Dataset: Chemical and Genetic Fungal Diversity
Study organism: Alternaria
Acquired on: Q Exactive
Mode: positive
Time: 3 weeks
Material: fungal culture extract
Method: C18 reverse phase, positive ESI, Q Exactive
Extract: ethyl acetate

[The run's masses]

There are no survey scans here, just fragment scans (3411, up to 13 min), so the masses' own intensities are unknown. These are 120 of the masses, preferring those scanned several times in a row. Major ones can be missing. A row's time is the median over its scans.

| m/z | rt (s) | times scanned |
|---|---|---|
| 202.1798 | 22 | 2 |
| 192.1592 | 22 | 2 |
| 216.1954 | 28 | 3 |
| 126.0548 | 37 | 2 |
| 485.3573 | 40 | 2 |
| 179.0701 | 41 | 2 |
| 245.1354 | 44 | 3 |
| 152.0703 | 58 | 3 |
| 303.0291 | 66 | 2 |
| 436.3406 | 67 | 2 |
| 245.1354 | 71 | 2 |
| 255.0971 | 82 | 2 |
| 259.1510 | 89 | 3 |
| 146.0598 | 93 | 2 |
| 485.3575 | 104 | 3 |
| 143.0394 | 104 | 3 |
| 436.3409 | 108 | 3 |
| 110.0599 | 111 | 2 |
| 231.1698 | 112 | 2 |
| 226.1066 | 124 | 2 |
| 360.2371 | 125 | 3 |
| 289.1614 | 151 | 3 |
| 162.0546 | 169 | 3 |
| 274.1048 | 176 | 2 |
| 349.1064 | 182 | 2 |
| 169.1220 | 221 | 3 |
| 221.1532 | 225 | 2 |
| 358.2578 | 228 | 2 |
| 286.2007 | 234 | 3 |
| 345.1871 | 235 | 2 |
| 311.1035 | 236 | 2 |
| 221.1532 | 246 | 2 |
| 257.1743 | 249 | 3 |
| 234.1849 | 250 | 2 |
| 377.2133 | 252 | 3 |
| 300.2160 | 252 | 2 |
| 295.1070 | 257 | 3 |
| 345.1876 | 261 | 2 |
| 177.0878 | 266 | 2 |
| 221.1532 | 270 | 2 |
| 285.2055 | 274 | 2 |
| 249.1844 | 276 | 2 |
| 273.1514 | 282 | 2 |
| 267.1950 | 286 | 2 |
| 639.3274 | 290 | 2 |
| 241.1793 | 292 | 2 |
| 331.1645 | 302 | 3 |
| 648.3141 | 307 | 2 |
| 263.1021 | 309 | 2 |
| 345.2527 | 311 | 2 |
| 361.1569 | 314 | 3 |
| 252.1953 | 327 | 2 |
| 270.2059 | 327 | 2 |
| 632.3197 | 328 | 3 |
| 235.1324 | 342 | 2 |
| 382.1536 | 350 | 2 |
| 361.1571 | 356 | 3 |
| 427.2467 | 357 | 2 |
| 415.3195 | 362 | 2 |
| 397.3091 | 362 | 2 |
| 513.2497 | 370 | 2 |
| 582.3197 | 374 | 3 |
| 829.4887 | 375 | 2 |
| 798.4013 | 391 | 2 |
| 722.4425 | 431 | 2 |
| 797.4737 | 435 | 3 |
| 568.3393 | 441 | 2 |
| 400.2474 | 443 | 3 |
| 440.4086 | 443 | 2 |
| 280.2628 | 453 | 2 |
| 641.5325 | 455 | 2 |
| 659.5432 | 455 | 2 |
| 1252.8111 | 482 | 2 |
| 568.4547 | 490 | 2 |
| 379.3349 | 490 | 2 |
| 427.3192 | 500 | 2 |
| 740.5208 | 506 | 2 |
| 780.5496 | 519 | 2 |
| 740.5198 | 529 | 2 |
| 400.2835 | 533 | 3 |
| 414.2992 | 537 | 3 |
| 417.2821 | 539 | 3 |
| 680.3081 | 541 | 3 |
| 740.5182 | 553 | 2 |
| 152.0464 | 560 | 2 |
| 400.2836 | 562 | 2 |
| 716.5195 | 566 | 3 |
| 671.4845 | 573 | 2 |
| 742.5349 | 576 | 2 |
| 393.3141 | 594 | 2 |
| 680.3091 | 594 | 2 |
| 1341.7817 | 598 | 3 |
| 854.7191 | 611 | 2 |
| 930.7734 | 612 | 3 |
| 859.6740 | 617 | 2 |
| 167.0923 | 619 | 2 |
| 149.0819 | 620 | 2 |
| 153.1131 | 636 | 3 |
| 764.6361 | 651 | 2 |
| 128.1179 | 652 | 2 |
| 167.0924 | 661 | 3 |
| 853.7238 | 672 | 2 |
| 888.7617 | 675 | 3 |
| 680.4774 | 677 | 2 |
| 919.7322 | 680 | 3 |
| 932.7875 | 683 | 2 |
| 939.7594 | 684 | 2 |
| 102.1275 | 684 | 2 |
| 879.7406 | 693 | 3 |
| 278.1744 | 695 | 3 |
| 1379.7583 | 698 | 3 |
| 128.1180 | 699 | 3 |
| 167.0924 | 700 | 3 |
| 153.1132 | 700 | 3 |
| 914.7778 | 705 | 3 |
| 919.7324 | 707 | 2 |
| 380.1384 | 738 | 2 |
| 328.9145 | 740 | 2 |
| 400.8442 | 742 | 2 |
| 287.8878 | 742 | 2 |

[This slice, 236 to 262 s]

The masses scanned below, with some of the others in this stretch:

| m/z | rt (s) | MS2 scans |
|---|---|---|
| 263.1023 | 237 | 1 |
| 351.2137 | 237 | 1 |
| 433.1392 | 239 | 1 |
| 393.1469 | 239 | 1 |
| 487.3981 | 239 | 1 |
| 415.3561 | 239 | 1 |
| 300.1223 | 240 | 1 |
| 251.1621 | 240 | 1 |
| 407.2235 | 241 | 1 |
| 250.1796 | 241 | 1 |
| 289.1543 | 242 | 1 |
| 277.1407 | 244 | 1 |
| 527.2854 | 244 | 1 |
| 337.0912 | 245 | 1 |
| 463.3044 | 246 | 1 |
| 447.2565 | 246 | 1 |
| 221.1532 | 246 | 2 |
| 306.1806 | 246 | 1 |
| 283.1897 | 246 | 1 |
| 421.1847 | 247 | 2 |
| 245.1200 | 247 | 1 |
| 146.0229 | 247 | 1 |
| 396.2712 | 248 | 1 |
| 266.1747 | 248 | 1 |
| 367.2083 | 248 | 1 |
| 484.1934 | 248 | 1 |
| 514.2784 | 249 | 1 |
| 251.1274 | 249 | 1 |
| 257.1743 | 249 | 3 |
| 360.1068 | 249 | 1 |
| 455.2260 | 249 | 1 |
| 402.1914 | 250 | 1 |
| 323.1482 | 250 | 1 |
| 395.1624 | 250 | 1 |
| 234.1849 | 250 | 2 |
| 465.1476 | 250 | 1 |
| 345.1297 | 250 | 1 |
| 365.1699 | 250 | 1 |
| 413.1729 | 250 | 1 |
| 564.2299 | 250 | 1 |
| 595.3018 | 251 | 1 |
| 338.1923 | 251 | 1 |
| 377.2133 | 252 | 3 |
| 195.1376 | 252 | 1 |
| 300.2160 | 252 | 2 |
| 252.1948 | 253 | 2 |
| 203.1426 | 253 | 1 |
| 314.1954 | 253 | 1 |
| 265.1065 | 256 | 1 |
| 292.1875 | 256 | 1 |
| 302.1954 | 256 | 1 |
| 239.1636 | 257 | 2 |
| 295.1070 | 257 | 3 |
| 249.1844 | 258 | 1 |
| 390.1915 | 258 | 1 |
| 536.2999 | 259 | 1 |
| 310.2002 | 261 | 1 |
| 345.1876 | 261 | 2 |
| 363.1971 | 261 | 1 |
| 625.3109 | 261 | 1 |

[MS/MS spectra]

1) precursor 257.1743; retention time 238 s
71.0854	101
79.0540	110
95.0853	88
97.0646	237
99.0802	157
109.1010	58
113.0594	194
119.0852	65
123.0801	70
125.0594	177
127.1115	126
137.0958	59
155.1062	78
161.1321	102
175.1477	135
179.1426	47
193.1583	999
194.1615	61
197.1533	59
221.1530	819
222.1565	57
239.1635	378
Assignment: The ion is C14H25O4+. (p = 1.00).
Assigned peaks:
71.0854 = C5H11+
79.0540 = C6H7+
95.0853 = C7H11+
97.0646 = C6H9O+
99.0802 = C6H11O+
109.1010 = C8H13+
113.0594 = C6H9O2+
119.0852 = C9H11+
123.0801 = C8H11O+
125.0594 = C7H9O2+
127.1115 = C8H15O+
137.0958 = C9H13O+
155.1062 = C9H15O2+
161.1321 = C12H17+
175.1477 = C13H19+
179.1426 = C12H19O+
193.1583 = C13H21O+
197.1533 = C12H21O2+
221.1530 = C14H21O2+
239.1635 = C14H23O3+

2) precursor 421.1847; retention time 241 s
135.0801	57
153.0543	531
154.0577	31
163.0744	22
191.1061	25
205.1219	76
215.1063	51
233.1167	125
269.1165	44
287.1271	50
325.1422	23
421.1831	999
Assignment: Ion C22H29O8+, likely [M+H]+ of C22H28O8; structure open. (p = 0.98).
Assigned peaks:
135.0801 = C9H11O+
153.0543 = C8H9O3+
163.0744 = C10H11O2+
191.1061 = C12H15O2+
205.1219 = C13H17O2+
215.1063 = C14H15O2+
233.1167 = C14H17O3+
269.1165 = C17H17O3+
287.1271 = C17H19O4+
325.1422 = C20H21O4+
421.1831 = precursor
Ranked candidates for C22H28O8 [M+H]+:
Emerone A, Cc1oc(=O)c2c(c1C)OC1(C)C(O)C(=O)C3(O)C(C)(C)C(=O)CC3(O)C(C)C1C2: 7%
Aspertetranone C, Cc1oc(=O)c2c(c1C)OC1(C)C(C2)C(C)C2(O)CC(=O)C(C)(C)C(=O)C2(O)C1O: 7%
none of these: 86%

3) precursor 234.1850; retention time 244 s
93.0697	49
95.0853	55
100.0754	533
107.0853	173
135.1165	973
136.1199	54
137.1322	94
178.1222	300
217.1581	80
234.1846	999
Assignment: The ion is C15H24NO+. (p = 0.99).
Assigned peaks:
93.0697 = C7H9+
95.0853 = C7H11+
100.0754 = C5H10NO+
107.0853 = C8H11+
135.1165 = C10H15+
137.1322 = C10H17+
178.1222 = C11H16NO+
217.1581 = C15H21O+
234.1846 = precursor

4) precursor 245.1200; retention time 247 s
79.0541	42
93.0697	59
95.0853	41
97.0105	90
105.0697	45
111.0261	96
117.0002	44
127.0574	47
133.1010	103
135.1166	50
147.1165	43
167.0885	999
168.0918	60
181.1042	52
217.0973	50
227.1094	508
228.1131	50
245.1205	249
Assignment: The ion is C12H21O3S+. (p = 0.99).
Assigned peaks:
79.0541 = C6H7+
93.0697 = C7H9+
95.0853 = C7H11+
97.0105 = C5H5S+
105.0697 = C8H9+
111.0261 = C6H7S+
117.0002 = C4H5O2S+
127.0574 = C7H11S+
133.1010 = C10H13+
135.1166 = C10H15+
147.1165 = C11H15+
167.0885 = C10H15S+
181.1042 = C11H17S+
227.1094 = C12H19O2S+
245.1205 = precursor

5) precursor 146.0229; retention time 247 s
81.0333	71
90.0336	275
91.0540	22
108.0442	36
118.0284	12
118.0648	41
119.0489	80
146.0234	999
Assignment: The ion is C8H4NO2+. (p = 0.98).
Assigned peaks:
90.0336 = C6H4N+
118.0284 = C7H4NO+
146.0234 = precursor

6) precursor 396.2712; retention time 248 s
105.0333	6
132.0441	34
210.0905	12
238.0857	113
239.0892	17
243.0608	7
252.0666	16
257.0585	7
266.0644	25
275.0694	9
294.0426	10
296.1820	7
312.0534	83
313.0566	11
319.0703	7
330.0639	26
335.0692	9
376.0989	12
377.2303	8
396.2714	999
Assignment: The ion is C20H39NNaO5+. Another ion of the same compound would help confirm this.

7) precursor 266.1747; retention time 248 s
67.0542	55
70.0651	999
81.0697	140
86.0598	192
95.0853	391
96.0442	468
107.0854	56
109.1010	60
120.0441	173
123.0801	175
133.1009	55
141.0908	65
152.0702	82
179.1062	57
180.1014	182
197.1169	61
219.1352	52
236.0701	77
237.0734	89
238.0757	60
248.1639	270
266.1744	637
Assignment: The ion is C15H24NO3+. (p = 0.99). Class: Organooxygen compounds.
Assigned peaks:
67.0542 = C5H7+
70.0651 = C4H8N+
81.0697 = C6H9+
86.0598 = C4H8NO+
95.0853 = C7H11+
96.0442 = C5H6NO+
107.0854 = C8H11+
109.1010 = C8H13+
120.0441 = C7H6NO+
123.0801 = C8H11O+
133.1009 = C10H13+
141.0908 = C8H13O2+
152.0702 = C8H10NO2+
179.1062 = C11H15O2+
180.1014 = C10H14NO2+
197.1169 = C11H17O3+
248.1639 = C15H22NO2+
266.1744 = precursor

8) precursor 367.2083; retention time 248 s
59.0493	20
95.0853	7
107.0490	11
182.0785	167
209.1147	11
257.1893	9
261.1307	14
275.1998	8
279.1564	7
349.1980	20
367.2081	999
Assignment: Ion formula probably C18H32NaO6+. (p = 0.51).
Assigned peaks:
59.0493 = C3H7O+
95.0853 = C7H11+
107.0490 = C7H7O+
209.1147 = C10H18NaO3+
261.1307 = C10H22NaO6+
275.1998 = C18H27O2+
279.1564 = C14H24NaO4+
349.1980 = C18H30NaO5+
367.2081 = precursor

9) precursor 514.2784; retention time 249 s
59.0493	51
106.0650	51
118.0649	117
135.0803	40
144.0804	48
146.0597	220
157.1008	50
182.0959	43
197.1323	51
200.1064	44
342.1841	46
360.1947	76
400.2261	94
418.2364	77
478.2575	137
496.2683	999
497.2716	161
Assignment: The ion is C29H40NO7+. (p = 0.97).
Assigned peaks:
59.0493 = C3H7O+
106.0650 = C7H8N+
118.0649 = C8H8N+
135.0803 = C9H11O+
144.0804 = C10H10N+
146.0597 = C9H8NO+
157.1008 = C12H13+
182.0959 = C13H12N+
197.1323 = C15H17+
200.1064 = C13H14NO+
400.2261 = C27H30NO2+
418.2364 = C27H32NO3+
478.2575 = C29H36NO5+
496.2683 = C29H38NO6+

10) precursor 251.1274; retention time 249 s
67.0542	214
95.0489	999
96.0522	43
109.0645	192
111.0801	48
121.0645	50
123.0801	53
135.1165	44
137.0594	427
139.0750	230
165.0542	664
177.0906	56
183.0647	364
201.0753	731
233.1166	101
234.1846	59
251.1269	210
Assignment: Ion C14H19O4+, likely [M+H]+ of C14H18O4; structure open. (p = 0.96).
Assigned peaks:
67.0542 = C5H7+
95.0489 = C6H7O+
109.0645 = C7H9O+
111.0801 = C7H11O+
121.0645 = C8H9O+
123.0801 = C8H11O+
135.1165 = C10H15+
137.0594 = C8H9O2+
139.0750 = C8H11O2+
165.0542 = C9H9O3+
177.0906 = C11H13O2+
183.0647 = C9H11O4+
233.1166 = C14H17O3+
251.1269 = precursor

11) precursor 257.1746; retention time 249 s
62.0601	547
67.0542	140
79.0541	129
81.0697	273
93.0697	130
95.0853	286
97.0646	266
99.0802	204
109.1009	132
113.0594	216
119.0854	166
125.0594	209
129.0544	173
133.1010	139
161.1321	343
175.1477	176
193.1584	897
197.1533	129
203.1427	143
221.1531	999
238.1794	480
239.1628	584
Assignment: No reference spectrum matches. Formula: undetermined. Losses from the precursor: 2 H2O to 221.1531, 3 H2O to 203.1427, C2H4O2 to 197.1533, CH2O2 + H2O to 193.1584. By mass alone: 129.0544 C6H9O3+, 125.0594 C7H9O2+, 113.0594 C6H9O2+, 109.1009 C8H13+, 99.0802 C6H11O+, 97.0646 C6H9O+, 95.0853 C7H11+, 93.0697 C7H9+, 81.0697 C6H9+, 79.0541 C6H7+, 67.0542 C5H7+, 62.0601 C2H8NO+.

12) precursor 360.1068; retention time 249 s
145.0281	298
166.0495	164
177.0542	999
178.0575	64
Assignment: Ion C18H18NO7+, likely [M+H]+ of C18H17NO7; structure open. (p = 0.97). Class: Cinnamic acids and derivatives.
Assigned peaks:
145.0281 = C9H5O2+
166.0495 = C8H8NO3+
177.0542 = C10H9O3+

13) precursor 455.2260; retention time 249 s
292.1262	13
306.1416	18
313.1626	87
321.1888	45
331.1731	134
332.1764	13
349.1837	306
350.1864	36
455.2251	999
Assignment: [M+Na]+ of C22H32N4O5; a weak lead is CC(C)CC1NC(=O)C(C)N(C)C(=O)CNC(=O)C(C(O)c2ccccc2)N(C)C1=O or something close to it. (p = 0.51).
Assigned peaks:
292.1262 = C12H19N3NaO4+
306.1416 = C13H21N3NaO4+
313.1626 = C15H22N4NaO2+
321.1888 = C14H26N4NaO3+
331.1731 = C15H24N4NaO3+
349.1837 = C15H26N4NaO4+
455.2251 = precursor

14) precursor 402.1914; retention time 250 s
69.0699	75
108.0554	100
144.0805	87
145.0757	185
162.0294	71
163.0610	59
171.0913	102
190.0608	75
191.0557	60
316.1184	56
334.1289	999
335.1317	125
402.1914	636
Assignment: Ion C23H24N5O2+, likely [M+H]+ of C23H23N5O2; structure open. (p = 0.94).
Assigned peaks:
69.0699 = C5H9+
108.0554 = C5H6N3+
144.0805 = C10H10N+
145.0757 = C9H9N2+
162.0294 = C7H4N3O2+
163.0610 = C7H7N4O+
171.0913 = C11H11N2+
190.0608 = C9H8N3O2+
191.0557 = C8H7N4O2+
316.1184 = C18H14N5O+
334.1289 = C18H16N5O2+
402.1914 = precursor
Ranked candidates for C23H23N5O2 [M+H]+:
C=CC(C)(C)n1cnc(C=C2NC(=O)C3Cc4c([nH]c5ccccc45)CN3C2=O)c1 (in silico): 6%
C=CC(C)(C)C12C=c3c(O)nc(=Cc4cnc[nH]4)c(=O)n3C1N(C)c1ccccc12 (in silico): 5%
none of these: 89%

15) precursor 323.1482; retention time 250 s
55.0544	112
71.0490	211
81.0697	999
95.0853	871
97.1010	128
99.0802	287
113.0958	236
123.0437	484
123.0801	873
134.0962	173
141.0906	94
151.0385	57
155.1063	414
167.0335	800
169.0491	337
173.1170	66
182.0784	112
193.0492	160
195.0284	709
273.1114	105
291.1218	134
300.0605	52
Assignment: Tentatively COC1CCCC(C)OC(=O)Cc2cc(O)cc(O)c2C(=O)C1 (C17H22O6, [M+H]+). (p = 0.58).
Assigned peaks:
55.0544 = C4H7+
71.0490 = C4H7O+
81.0697 = C6H9+
95.0853 = C7H11+
97.1010 = C7H13+
99.0802 = C6H11O+
113.0958 = C7H13O+
123.0437 = C7H7O2+
123.0801 = C8H11O+
141.0906 = C8H13O2+
151.0385 = C8H7O3+
155.1063 = C9H15O2+
167.0335 = C8H7O4+
169.0491 = C8H9O4+
173.1170 = C9H17O3+
193.0492 = C10H9O4+
195.0284 = C9H7O5+
273.1114 = C16H17O4+
291.1218 = C16H19O5+
Ranked candidates for C17H22O6 [M+H]+:
COC1CCCC(C)OC(=O)Cc2cc(O)cc(O)c2C(=O)C1: 58%
COC1CCC(=O)c2c(O)cc(O)cc2CC(=O)OC(C)CC1: 5%
none of these: 37%

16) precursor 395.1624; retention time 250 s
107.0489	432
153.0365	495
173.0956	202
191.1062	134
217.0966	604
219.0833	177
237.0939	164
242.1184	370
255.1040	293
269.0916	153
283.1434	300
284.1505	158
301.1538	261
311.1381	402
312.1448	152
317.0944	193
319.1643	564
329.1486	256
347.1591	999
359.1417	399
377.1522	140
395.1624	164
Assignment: Ion C19H27N2O5S+, likely [M+H]+ of C19H26N2O5S; structure open. (p = 0.95).
Assigned peaks:
107.0489 = C7H7O+
153.0365 = C8H9OS+
173.0956 = C12H13O+
191.1062 = C12H15O2+
217.0966 = C12H13N2O2+
219.0833 = C13H15OS+
237.0939 = C13H17O2S+
255.1040 = C13H19O3S+
283.1434 = C17H19N2O2+
284.1505 = C17H20N2O2+•
301.1538 = C17H21N2O3+
311.1381 = C18H19N2O3+
317.0944 = C16H17N2O3S+
319.1643 = C17H23N2O4+
329.1486 = C18H21N2O4+
347.1591 = C18H23N2O5+
359.1417 = C19H23N2O3S+
377.1522 = C19H25N2O4S+
395.1624 = precursor

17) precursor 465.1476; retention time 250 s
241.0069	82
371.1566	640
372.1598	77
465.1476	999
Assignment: Comes out with scan 2, and together they fit one molecule, C22H28O8, as [M+H]+ there and [M+2Na-H]+ here. From this scan alone: [M+Na]+ of C20H30N2O5S2; a weak lead is Bilain B, CSC1C(=O)N(C)C(Cc2ccc(OCC(O)C(C)(C)O)cc2)(SC)C(=O)N1C or something close to it. (p = 0.51). Class: Carboxylic acids and derivatives.
Ranked candidates for C20H30N2O5S2 [M+Na]+:
Bilain B, CSC1C(=O)N(C)C(Cc2ccc(OCC(O)C(C)(C)O)cc2)(SC)C(=O)N1C: 24%
none of these: 76%

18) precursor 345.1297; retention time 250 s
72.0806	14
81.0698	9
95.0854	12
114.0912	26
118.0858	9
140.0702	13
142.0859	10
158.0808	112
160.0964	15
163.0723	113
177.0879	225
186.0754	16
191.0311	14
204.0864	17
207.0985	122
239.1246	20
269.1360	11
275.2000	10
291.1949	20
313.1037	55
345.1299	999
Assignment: Appears at about the same time as scan 15, and the two masses fit one molecule, C17H22O6, as [M+H]+ there and [M+Na]+ here. That would make the ion C17H22NaO6+.
Assigned peaks:
81.0698 = C6H9+
95.0854 = C7H11+
163.0723 = C8H12NaO2+
177.0879 = C9H14NaO2+
191.0311 = C8H8NaO4+
207.0985 = C10H16NaO3+
313.1037 = C16H18NaO5+
345.1299 = precursor

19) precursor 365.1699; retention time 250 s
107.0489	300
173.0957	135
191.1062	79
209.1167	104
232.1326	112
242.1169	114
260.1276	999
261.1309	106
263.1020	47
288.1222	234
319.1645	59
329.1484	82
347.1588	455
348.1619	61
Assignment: The ion is C18H25N2O6+. (p = 1.00). Class: Carboxylic acids and derivatives.
Assigned peaks:
107.0489 = C7H7O+
173.0957 = C12H13O+
191.1062 = C12H15O2+
209.1167 = C12H17O3+
232.1326 = C14H18NO2+
242.1169 = C15H16NO2+
260.1276 = C15H18NO3+
263.1020 = C13H15N2O4+
288.1222 = C16H18NO4+
319.1645 = C17H23N2O4+
329.1484 = C18H21N2O4+
347.1588 = C18H23N2O5+

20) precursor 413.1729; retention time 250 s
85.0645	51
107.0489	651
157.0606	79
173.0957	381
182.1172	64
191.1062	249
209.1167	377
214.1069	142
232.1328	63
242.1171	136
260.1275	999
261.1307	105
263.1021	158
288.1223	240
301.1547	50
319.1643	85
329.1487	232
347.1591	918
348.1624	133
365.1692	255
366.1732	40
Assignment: Ion C19H29N2O6S+, likely [M+H]+ of C19H28N2O6S; structure open. (p = 0.99). Class: Carboxylic acids and derivatives.
Assigned peaks:
85.0645 = C5H9O+
107.0489 = C7H7O+
157.0606 = C6H9N2O3+
173.0957 = C12H13O+
182.1172 = C10H16NO2+
191.1062 = C12H15O2+
209.1167 = C12H17O3+
214.1069 = C10H16NO4+
232.1328 = C14H18NO2+
242.1171 = C15H16NO2+
260.1275 = C15H18NO3+
263.1021 = C13H15N2O4+
288.1223 = C16H18NO4+
301.1547 = C17H21N2O3+
319.1643 = C17H23N2O4+
329.1487 = C18H21N2O4+
347.1591 = C18H23N2O5+
365.1692 = C18H25N2O6+

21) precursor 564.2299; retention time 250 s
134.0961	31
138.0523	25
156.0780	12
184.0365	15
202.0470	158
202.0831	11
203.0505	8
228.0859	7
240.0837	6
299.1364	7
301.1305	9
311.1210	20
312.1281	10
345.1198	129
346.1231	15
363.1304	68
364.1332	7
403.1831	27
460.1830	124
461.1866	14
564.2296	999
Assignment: Ion C28H35N3NaO8+, likely [M+Na]+ of C28H35N3O8; structure open. (p = 0.74).
Assigned peaks:
134.0961 = C9H12N+
138.0523 = C5H9NNaO2+
156.0780 = C9H11NNa+
184.0365 = C9H7NNaO2+
202.0470 = C9H9NNaO3+
202.0831 = C10H13NNaO2+
228.0859 = C10H14NO5+
240.0837 = C9H15NNaO5+
299.1364 = C15H20N2NaO3+
301.1305 = C18H18N2NaO+
311.1210 = C12H20N2NaO6+
345.1198 = C19H18N2NaO3+
363.1304 = C19H20N2NaO4+
403.1831 = C19H28N2NaO6+
460.1830 = C24H27N3NaO5+
564.2296 = precursor

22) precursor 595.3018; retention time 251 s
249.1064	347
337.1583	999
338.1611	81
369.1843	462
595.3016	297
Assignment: Ion formula probably C36H44NaO6+. Another ion of the same compound would help confirm this. (p = 0.84).
Assigned peaks:
337.1583 = C25H21O+
369.1843 = C26H25O2+
595.3016 = precursor

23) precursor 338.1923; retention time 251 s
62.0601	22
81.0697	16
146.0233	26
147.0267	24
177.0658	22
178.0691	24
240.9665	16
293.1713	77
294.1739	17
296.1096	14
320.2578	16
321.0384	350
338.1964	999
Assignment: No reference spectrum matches. Formula: undetermined. Losses from the precursor: CH3NO to 293.1713. By mass alone: 62.0601 C2H8NO+.

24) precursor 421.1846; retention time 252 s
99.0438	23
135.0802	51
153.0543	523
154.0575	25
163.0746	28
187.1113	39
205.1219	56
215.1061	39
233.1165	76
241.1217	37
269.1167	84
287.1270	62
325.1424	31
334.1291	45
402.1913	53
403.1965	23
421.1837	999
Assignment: Ion C22H29O8+, likely [M+H]+ of C22H28O8; structure open. (p = 0.97).
Assigned peaks:
99.0438 = C5H7O2+
135.0802 = C9H11O+
153.0543 = C8H9O3+
163.0746 = C10H11O2+
187.1113 = C13H15O+
205.1219 = C13H17O2+
215.1061 = C14H15O2+
233.1165 = C14H17O3+
241.1217 = C16H17O2+
269.1167 = C17H17O3+
287.1270 = C17H19O4+
325.1424 = C20H21O4+
421.1837 = precursor
Ranked candidates for C22H28O8 [M+H]+:
Emerone A, Cc1oc(=O)c2c(c1C)OC1(C)C(O)C(=O)C3(O)C(C)(C)C(=O)CC3(O)C(C)C1C2: 7%
Aspertetranone C, Cc1oc(=O)c2c(c1C)OC1(C)C(C2)C(C)C2(O)CC(=O)C(C)(C)C(=O)C2(O)C1O: 7%
none of these: 86%

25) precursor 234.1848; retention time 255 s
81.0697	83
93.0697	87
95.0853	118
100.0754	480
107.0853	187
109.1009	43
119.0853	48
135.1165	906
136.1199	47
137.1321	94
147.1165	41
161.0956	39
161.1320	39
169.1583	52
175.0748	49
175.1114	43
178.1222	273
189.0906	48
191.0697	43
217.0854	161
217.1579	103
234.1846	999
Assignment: Ion C15H24NO+, likely [M+H]+ of C15H23NO; structure open. (p = 0.83).
Assigned peaks:
81.0697 = C6H9+
93.0697 = C7H9+
95.0853 = C7H11+
100.0754 = C5H10NO+
107.0853 = C8H11+
109.1009 = C8H13+
119.0853 = C9H11+
135.1165 = C10H15+
137.1321 = C10H17+
147.1165 = C11H15+
161.0956 = C11H13O+
161.1320 = C12H17+
169.1583 = C11H21O+
175.1114 = C12H15O+
178.1222 = C11H16NO+
217.1579 = C15H21O+
234.1846 = precursor

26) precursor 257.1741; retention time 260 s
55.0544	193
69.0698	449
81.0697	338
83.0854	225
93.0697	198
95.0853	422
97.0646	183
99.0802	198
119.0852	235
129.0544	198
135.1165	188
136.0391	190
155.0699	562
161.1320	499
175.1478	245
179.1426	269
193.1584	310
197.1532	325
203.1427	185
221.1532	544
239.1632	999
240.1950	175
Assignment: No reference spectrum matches. Formula: undetermined. Losses from the precursor: H2O to 239.1632, 2 H2O to 221.1532, C2H4O2 to 197.1532, CH2O2 + H2O to 193.1584. By mass alone: 155.0699 C8H11O3+, 135.1165 C10H15+, 129.0544 C6H9O3+, 99.0802 C6H11O+, 97.0646 C6H9O+, 95.0853 C7H11+, 93.0697 C7H9+, 83.0854 C6H11+, 81.0697 C6H9+, 69.0698 C5H9+, 55.0544 C4H7+.

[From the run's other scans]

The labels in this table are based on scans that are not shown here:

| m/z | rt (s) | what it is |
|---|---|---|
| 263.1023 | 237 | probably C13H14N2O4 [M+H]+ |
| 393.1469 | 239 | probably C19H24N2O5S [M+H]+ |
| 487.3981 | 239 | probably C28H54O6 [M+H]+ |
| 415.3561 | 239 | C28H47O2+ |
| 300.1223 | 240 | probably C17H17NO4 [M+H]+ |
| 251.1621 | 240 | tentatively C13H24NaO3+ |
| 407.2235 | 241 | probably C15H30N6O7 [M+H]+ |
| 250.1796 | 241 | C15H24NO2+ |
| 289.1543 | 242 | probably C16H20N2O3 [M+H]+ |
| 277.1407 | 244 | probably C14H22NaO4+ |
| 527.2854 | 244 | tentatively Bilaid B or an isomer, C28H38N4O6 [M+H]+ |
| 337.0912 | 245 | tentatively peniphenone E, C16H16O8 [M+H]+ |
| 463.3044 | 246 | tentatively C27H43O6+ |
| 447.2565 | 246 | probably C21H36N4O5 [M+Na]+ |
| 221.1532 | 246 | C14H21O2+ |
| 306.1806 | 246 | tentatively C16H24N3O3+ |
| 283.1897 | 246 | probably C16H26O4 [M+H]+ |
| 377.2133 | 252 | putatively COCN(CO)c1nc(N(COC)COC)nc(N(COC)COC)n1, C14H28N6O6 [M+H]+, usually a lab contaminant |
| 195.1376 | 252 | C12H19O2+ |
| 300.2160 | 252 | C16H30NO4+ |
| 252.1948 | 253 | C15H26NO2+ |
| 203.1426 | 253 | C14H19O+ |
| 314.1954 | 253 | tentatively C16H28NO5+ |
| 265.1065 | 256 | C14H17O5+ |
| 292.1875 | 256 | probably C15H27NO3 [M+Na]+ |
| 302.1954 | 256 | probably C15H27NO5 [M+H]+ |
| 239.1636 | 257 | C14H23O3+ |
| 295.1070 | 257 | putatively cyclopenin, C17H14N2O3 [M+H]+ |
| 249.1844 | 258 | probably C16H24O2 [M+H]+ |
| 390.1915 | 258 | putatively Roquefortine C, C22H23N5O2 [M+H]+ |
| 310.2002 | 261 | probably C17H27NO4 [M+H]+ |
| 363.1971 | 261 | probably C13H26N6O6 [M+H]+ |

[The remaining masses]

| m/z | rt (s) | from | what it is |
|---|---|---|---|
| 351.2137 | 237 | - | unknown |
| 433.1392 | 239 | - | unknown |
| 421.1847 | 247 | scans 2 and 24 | probably C22H28O8 [M+H]+ |
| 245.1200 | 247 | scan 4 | C12H21O3S+ |
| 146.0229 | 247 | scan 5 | C8H4NO2+ |
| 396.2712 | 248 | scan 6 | probably C20H39NNaO5+ |
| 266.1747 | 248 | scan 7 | C15H24NO3+ |
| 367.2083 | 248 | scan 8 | tentatively C18H32NaO6+ |
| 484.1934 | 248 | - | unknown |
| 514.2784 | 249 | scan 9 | C29H40NO7+ |
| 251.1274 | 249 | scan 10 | probably C14H18O4 [M+H]+ |
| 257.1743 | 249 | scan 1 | C14H25O4+ |
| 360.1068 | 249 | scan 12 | probably C18H17NO7 [M+H]+ |
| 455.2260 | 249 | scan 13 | tentatively CC(C)CC1NC(=O)C(C)N(C)C(=O)CNC(=O)C(C(O)c2ccccc2)N(C)C1=O or an isomer, C22H32N4O5 [M+Na]+ |
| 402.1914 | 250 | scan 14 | probably C23H23N5O2 [M+H]+ |
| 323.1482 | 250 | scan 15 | tentatively COC1CCCC(C)OC(=O)Cc2cc(O)cc(O)c2C(=O)C1, C17H22O6 [M+H]+ |
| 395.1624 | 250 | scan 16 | probably C19H26N2O5S [M+H]+ |
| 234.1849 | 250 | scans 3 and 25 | probably C15H23NO [M+H]+ |
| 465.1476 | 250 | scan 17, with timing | tentatively Bilain B or an isomer, C20H30N2O5S2 [M+Na]+, though it may just be [M+2Na-H]+ of the molecule that gives 421.1847 (C22H28O8) |
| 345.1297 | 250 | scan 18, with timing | probably [M+Na]+ of the molecule that gives 323.1482 (tentatively COC1CCCC(C)OC(=O)Cc2cc(O)cc(O)c2C(=O)C1) |
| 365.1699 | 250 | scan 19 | C18H25N2O6+ |
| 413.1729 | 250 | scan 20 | probably C19H28N2O6S [M+H]+ |
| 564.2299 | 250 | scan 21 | probably C28H35N3O8 [M+Na]+ |
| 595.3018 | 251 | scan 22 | tentatively C36H44NaO6+ |
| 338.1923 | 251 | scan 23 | unknown |
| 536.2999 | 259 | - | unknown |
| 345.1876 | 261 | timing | probably [M+H-H2O]+ of the molecule that gives 363.1971 (C13H26N6O6) |
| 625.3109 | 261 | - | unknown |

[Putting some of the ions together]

- At 250 s, 2 masses probably come from one molecule, tentatively COC1CCCC(C)OC(=O)Cc2cc(O)cc(O)c2C(=O)C1 (C17H22O6): 323.1482 [M+H]+ and 345.1297 [M+Na]+.
- At 261 s, 2 masses probably come from one molecule, C13H26N6O6: 363.1971 [M+H]+ and 345.1876 [M+H-H2O]+.